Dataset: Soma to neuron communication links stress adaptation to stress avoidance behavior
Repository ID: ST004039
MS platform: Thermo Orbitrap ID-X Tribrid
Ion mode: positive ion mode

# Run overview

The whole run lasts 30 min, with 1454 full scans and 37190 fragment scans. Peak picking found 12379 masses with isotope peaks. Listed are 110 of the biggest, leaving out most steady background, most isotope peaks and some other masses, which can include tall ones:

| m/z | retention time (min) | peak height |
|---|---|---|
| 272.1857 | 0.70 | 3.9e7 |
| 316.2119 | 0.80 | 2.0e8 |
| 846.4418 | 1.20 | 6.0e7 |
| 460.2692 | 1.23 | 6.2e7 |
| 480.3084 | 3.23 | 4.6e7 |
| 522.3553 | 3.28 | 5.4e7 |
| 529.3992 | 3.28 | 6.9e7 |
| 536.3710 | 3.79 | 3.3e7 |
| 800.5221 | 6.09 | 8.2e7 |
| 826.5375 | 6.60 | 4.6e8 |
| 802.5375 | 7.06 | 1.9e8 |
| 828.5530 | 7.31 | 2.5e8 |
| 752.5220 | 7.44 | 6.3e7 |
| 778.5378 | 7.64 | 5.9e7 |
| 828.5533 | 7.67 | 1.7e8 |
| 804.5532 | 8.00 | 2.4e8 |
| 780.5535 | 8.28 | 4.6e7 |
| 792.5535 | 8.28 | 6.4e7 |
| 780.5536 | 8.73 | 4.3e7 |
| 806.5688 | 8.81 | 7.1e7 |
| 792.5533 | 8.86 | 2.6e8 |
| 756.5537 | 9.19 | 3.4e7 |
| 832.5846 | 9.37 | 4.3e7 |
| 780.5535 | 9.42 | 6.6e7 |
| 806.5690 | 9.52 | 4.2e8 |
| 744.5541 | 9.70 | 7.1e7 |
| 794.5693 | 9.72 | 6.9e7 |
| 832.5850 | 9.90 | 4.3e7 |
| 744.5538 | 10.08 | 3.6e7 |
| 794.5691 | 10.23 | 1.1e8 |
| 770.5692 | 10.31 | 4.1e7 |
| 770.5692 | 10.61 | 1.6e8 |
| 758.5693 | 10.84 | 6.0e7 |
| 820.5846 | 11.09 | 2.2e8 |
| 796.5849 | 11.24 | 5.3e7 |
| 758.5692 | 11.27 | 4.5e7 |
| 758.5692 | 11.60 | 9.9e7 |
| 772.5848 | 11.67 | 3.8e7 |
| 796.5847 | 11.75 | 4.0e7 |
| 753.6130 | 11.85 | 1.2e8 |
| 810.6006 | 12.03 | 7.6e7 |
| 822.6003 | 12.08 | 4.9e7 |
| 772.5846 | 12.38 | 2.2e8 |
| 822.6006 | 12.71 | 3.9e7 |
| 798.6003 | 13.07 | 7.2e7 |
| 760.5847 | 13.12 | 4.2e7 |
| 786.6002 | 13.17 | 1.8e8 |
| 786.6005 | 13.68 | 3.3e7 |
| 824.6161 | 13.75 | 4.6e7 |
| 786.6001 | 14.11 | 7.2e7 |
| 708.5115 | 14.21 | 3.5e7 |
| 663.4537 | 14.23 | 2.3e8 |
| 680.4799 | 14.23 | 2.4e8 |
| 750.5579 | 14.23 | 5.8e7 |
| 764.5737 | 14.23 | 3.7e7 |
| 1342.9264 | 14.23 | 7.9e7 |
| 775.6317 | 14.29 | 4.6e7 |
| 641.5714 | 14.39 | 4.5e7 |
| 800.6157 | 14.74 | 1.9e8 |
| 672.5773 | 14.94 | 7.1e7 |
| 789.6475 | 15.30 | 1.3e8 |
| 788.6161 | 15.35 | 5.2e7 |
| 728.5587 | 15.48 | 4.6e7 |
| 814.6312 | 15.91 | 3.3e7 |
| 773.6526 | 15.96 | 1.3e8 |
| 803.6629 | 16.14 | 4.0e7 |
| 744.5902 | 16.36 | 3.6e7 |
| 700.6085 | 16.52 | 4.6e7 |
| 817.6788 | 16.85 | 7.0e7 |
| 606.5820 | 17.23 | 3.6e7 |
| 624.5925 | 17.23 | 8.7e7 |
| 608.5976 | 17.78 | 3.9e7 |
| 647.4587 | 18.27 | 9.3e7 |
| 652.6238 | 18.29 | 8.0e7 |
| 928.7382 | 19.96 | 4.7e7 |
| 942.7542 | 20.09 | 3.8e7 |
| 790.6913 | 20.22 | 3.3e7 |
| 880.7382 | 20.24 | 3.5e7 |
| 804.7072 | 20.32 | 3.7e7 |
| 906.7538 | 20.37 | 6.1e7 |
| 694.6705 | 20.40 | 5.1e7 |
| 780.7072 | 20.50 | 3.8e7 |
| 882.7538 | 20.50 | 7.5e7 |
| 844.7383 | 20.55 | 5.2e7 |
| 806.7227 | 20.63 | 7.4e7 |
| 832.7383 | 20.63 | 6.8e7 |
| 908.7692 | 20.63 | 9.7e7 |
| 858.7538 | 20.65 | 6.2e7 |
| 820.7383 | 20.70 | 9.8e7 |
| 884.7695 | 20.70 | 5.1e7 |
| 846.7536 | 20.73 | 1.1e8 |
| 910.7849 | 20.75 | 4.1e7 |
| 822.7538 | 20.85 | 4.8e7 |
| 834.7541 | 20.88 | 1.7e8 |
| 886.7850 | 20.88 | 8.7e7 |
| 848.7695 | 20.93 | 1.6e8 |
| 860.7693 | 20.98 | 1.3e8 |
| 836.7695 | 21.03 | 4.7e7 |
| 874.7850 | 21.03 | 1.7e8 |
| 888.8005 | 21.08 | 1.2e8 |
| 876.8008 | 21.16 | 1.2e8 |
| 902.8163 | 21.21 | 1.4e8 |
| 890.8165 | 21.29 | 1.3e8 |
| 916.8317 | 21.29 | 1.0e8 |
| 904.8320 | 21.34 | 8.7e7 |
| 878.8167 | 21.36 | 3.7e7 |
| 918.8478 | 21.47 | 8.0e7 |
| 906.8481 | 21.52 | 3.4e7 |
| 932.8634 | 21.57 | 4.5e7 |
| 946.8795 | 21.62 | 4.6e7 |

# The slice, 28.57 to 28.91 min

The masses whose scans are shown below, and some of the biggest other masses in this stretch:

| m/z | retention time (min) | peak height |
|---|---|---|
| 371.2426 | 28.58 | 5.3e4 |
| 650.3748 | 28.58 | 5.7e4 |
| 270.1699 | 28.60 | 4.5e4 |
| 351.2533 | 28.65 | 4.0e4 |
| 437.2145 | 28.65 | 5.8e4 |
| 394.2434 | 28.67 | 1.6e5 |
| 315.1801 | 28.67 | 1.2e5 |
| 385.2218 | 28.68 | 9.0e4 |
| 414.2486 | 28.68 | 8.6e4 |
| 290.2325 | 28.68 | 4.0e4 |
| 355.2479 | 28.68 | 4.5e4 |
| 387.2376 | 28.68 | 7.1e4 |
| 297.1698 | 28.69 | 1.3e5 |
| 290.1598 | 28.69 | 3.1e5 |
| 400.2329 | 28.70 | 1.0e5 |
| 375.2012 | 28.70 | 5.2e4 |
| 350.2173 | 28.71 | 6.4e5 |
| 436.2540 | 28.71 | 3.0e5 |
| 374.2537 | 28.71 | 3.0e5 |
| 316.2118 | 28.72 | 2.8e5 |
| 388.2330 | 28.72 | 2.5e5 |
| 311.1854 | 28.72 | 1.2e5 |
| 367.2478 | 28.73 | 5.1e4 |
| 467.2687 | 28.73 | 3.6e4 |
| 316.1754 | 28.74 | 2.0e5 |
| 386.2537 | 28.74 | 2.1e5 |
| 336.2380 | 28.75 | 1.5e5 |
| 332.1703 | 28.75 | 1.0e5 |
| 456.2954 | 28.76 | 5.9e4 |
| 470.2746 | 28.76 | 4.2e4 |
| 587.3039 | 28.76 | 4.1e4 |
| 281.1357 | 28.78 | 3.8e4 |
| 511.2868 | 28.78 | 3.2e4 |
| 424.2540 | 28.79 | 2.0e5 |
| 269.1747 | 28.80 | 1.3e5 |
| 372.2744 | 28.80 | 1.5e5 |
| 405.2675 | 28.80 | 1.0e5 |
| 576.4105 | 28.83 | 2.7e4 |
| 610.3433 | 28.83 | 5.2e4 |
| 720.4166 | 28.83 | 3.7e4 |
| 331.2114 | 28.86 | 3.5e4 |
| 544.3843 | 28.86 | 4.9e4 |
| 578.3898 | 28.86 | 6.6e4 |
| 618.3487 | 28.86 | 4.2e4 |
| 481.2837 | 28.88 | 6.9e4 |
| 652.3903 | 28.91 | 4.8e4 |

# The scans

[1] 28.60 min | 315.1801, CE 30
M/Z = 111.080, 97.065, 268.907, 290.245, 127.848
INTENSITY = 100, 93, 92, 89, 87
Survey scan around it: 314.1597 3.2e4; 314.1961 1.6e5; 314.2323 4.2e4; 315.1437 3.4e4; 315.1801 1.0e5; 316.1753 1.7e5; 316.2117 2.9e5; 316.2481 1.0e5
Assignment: Ion formula probably C16H27O6+. Another ion of the same compound would help confirm this. Much of the strong signal is not assigned to this ion.

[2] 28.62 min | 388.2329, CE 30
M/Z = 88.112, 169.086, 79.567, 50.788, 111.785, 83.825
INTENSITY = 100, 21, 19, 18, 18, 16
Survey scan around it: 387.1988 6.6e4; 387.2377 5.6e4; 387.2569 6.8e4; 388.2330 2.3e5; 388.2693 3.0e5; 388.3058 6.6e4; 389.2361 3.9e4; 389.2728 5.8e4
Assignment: Ion formula probably C19H34NO7+. A better scan would help confirm this. The spectrum may be mixed.
Fragment ions:
  169.086: C9H13O3+
  88.112: C5H14N+

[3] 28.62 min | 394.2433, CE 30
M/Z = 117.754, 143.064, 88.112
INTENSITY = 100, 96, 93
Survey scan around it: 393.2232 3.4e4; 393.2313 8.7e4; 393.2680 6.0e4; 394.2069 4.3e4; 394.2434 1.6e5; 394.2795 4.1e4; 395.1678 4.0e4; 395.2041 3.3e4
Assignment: Ion formula probably C18H36NO8+. Another ion of the same compound would help confirm this. Much of the strong signal is not assigned to this ion.

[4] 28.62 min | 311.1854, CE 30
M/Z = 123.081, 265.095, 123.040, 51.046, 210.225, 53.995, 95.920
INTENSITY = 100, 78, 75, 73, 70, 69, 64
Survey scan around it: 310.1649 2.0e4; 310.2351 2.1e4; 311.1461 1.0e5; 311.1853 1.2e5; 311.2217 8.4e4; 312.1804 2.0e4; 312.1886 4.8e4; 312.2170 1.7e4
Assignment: Ion formula probably C17H27O5+. Another ion of the same compound would help confirm this. Much of the strong signal is not assigned to this ion. The spectrum may be mixed.

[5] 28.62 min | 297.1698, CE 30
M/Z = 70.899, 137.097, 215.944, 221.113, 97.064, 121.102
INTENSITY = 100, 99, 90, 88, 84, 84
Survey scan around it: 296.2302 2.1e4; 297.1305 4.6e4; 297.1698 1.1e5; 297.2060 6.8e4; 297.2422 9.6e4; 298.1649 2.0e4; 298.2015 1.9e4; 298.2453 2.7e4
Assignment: Ion formula probably C16H25O5+. Another ion of the same compound would help confirm this. The spectrum may be mixed.

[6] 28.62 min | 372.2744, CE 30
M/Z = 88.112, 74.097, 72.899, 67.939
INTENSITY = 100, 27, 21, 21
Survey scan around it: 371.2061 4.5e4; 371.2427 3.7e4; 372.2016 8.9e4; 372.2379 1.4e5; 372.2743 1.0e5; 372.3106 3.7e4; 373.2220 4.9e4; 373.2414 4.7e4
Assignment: Ion formula probably C20H38NO5+. The spectrum may be mixed.

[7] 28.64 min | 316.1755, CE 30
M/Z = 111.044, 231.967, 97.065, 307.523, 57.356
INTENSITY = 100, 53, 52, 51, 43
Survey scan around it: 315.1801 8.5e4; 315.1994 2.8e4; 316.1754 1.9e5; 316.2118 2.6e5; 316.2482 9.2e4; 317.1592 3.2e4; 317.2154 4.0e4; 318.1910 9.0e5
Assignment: Composition C15H26NO6+; not identified further. A better scan would help confirm this. The spectrum may be mixed.
Fragment ions:
  111.044: C6H7O2+
  97.065: C6H9O+

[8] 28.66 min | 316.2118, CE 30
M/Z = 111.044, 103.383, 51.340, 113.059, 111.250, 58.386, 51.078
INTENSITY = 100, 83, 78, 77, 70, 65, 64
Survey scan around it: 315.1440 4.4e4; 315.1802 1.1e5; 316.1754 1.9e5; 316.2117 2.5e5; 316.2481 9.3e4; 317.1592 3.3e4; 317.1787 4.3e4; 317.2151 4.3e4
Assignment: Composition C16H30NO5+; not identified further. Much of the strong signal is not assigned to this ion. The spectrum may be mixed.

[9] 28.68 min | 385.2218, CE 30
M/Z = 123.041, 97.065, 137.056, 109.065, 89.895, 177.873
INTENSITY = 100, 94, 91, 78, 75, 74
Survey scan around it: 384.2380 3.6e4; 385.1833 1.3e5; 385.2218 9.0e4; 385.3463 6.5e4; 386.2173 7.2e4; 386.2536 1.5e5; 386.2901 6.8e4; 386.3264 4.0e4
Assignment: Ion formula probably C20H33O7+. A better scan would help confirm this. Much of the strong signal is not assigned to this ion. The spectrum may be mixed.

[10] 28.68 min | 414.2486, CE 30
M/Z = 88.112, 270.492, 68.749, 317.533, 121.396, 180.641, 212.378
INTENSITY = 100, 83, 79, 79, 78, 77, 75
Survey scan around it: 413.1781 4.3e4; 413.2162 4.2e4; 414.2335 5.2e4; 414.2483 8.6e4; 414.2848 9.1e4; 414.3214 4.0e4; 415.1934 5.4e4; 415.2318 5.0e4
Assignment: Ion formula probably C21H36NO7+. Another ion of the same compound would help confirm this. Much of the strong signal is not assigned to this ion. The spectrum may be mixed.

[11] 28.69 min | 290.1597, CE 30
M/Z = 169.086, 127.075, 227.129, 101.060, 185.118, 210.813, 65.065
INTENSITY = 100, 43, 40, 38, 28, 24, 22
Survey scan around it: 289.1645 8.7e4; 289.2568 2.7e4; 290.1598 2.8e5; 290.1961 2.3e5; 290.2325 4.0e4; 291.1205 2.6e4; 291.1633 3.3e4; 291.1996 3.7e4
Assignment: C13H24NO6+; most likely C13H20O6 as [M+NH4]+. No structure assigned. The spectrum may be mixed.
Fragment ions:
  169.086: C9H13O3+
  127.075: C7H11O2+
  101.060: C5H9O2+

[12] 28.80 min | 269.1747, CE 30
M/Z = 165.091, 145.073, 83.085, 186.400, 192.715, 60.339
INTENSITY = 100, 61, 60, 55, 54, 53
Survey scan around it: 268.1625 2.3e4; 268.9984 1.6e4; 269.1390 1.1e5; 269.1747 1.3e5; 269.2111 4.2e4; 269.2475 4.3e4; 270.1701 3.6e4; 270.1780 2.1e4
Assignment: Ion formula probably C15H25O4+. Another ion of the same compound would help confirm this. Much of the strong signal is not assigned to this ion. The spectrum may be mixed.

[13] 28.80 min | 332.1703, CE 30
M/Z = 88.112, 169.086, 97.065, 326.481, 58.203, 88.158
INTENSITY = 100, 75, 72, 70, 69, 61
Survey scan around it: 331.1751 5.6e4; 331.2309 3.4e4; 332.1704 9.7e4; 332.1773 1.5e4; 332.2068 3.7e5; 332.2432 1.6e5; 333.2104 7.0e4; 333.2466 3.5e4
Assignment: Ion formula probably C15H26NO7+. A better scan would help confirm this. The spectrum may be mixed.
Fragment ions:
  169.086: C9H13O3+
  97.065: C6H9O+
  88.112: C5H14N+

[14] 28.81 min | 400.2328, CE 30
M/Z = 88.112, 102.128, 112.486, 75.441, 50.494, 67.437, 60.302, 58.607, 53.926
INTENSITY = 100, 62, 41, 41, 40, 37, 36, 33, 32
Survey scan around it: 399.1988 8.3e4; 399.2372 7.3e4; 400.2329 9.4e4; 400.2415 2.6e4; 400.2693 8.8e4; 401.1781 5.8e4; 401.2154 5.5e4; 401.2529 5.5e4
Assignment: Ion formula probably C20H34NO7+. A better scan would help confirm this. Much of the strong signal is not assigned to this ion. The spectrum may be mixed.

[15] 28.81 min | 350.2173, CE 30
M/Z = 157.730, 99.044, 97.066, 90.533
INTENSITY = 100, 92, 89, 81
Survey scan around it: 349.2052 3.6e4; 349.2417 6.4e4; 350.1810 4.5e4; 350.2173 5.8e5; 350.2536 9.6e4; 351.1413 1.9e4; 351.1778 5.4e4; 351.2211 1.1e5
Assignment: Composition C16H32NO7+; not identified further. Much of the strong signal is not assigned to this ion.

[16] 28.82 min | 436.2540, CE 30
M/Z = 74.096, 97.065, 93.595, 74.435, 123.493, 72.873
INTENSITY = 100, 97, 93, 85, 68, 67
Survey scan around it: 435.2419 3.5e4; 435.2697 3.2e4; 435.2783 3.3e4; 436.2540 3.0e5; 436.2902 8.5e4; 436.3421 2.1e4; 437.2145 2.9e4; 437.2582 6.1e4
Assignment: Ion formula probably C20H38NO9+. Another ion of the same compound would help confirm this. Much of the strong signal is not assigned to this ion.

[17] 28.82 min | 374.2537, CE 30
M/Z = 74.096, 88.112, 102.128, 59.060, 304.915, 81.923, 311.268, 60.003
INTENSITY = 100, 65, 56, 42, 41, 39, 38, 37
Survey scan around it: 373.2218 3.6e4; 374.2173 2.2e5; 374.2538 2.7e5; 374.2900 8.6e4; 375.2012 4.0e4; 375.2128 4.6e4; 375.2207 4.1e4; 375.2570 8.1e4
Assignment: Ion formula probably C19H36NO6+. A better scan would help confirm this. The spectrum may be mixed.
Fragment ions:
  102.128: C6H16N+
  88.112: C5H14N+
  74.096: C4H12N+

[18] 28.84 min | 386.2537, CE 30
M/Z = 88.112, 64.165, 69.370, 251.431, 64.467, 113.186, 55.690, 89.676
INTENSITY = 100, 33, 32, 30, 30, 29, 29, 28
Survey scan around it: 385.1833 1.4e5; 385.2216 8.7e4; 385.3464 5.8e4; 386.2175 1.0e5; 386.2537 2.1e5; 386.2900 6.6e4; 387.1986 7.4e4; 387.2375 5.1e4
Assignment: Ion formula probably C20H36NO6+. A better scan would help confirm this. Much of the strong signal is not assigned to this ion. The spectrum may be mixed.

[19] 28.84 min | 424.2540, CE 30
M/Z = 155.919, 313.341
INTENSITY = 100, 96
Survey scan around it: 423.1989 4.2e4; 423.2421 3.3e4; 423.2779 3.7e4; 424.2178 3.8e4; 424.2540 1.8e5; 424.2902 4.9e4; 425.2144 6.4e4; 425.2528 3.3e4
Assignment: Ion formula probably C19H38NO9+. Another ion of the same compound would help confirm this. Much of the strong signal is not assigned to this ion.

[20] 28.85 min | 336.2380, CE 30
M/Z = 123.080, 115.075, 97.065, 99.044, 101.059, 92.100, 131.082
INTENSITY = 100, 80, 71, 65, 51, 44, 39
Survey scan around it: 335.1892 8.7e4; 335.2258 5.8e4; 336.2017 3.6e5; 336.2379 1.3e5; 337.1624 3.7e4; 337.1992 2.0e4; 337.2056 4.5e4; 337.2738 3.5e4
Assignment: Ion formula probably C16H34NO6+. The spectrum may be mixed.
Fragment ions:
  123.080: C8H11O+
  115.075: C6H11O2+
  101.059: C5H9O2+
  99.044: C5H7O2+
  97.065: C6H9O+

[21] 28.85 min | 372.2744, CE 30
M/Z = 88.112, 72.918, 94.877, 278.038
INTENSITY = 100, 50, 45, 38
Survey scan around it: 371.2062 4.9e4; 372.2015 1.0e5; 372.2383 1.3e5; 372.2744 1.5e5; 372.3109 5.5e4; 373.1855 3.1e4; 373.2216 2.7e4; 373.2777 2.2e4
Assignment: Ion formula probably C20H38NO5+. Much of the strong signal is not assigned to this ion. The spectrum may be mixed.

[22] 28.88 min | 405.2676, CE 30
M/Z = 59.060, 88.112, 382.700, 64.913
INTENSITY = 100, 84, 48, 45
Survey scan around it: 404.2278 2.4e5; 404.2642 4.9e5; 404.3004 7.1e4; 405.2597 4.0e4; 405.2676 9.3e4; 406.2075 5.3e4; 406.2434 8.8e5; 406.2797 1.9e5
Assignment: Ion formula probably C20H38NO7+. What was isolated is the M+1 isotope of that ion. The spectrum may be mixed.

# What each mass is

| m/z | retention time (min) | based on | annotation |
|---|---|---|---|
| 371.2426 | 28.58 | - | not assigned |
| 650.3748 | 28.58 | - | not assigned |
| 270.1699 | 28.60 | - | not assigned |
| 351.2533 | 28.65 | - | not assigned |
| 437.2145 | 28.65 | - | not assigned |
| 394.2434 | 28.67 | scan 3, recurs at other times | tentatively C18H36NO8+ (the spectrum may be mixed) (perhaps background, or a peak's tail) |
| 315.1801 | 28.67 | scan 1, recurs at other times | tentatively C16H27O6+ (the spectrum may be mixed) (perhaps background, or a peak's tail) |
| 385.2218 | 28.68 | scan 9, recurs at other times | tentatively C20H33O7+ (the spectrum may be mixed) (perhaps background, or a peak's tail) |
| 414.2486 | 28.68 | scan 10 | tentatively C21H36NO7+ (the spectrum may be mixed) |
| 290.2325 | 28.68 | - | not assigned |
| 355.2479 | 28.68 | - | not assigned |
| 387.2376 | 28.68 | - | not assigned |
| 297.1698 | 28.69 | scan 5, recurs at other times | tentatively C16H25O5+ (the spectrum may be mixed) (perhaps background, or a peak's tail) |
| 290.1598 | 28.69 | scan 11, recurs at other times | probably C13H20O6 [M+NH4]+ (the spectrum may be mixed) (perhaps background, or a peak's tail) |
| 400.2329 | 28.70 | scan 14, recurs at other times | tentatively C20H34NO7+ (the spectrum may be mixed) (perhaps background, or a peak's tail) |
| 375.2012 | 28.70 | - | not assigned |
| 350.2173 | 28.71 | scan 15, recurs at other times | probably C16H32NO7+ (the spectrum may be mixed) (perhaps background, or a peak's tail) |
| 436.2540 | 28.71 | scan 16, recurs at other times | tentatively C20H38NO9+ (the spectrum may be mixed) (perhaps background, or a peak's tail) |
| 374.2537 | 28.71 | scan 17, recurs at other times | tentatively C19H36NO6+ (the spectrum may be mixed) (perhaps background, or a peak's tail) |
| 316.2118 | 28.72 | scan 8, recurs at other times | probably C16H30NO5+ (the spectrum may be mixed) (perhaps background, or a peak's tail) |
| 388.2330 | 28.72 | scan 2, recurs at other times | tentatively C19H34NO7+ (the spectrum may be mixed) (perhaps background, or a peak's tail) |
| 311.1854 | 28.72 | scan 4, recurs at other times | tentatively C17H27O5+ (the spectrum may be mixed) (perhaps background, or a peak's tail) |
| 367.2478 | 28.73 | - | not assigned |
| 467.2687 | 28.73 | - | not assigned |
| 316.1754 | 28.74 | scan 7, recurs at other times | probably C15H26NO6+ (the spectrum may be mixed) (perhaps background, or a peak's tail) |
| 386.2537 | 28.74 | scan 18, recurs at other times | tentatively C20H36NO6+ (the spectrum may be mixed) (perhaps background, or a peak's tail) |
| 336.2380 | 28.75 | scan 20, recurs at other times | tentatively C16H34NO6+ (the spectrum may be mixed) (perhaps background, or a peak's tail) |
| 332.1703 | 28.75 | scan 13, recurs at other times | tentatively C15H26NO7+ (the spectrum may be mixed) (perhaps background, or a peak's tail) |
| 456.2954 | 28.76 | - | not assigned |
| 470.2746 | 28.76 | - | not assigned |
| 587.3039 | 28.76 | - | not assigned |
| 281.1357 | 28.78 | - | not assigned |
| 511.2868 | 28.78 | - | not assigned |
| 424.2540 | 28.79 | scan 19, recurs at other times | tentatively C19H38NO9+ (the spectrum may be mixed) (perhaps background, or a peak's tail) |
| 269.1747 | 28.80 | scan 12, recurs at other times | tentatively C15H25O4+ (the spectrum may be mixed) (perhaps background, or a peak's tail) |
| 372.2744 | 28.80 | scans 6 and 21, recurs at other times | tentatively C20H38NO5+ (the spectrum may be mixed) (perhaps background, or a peak's tail) |
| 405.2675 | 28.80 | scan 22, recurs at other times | perhaps an isotope peak of C20H38NO7+ (perhaps background, or a peak's tail) |
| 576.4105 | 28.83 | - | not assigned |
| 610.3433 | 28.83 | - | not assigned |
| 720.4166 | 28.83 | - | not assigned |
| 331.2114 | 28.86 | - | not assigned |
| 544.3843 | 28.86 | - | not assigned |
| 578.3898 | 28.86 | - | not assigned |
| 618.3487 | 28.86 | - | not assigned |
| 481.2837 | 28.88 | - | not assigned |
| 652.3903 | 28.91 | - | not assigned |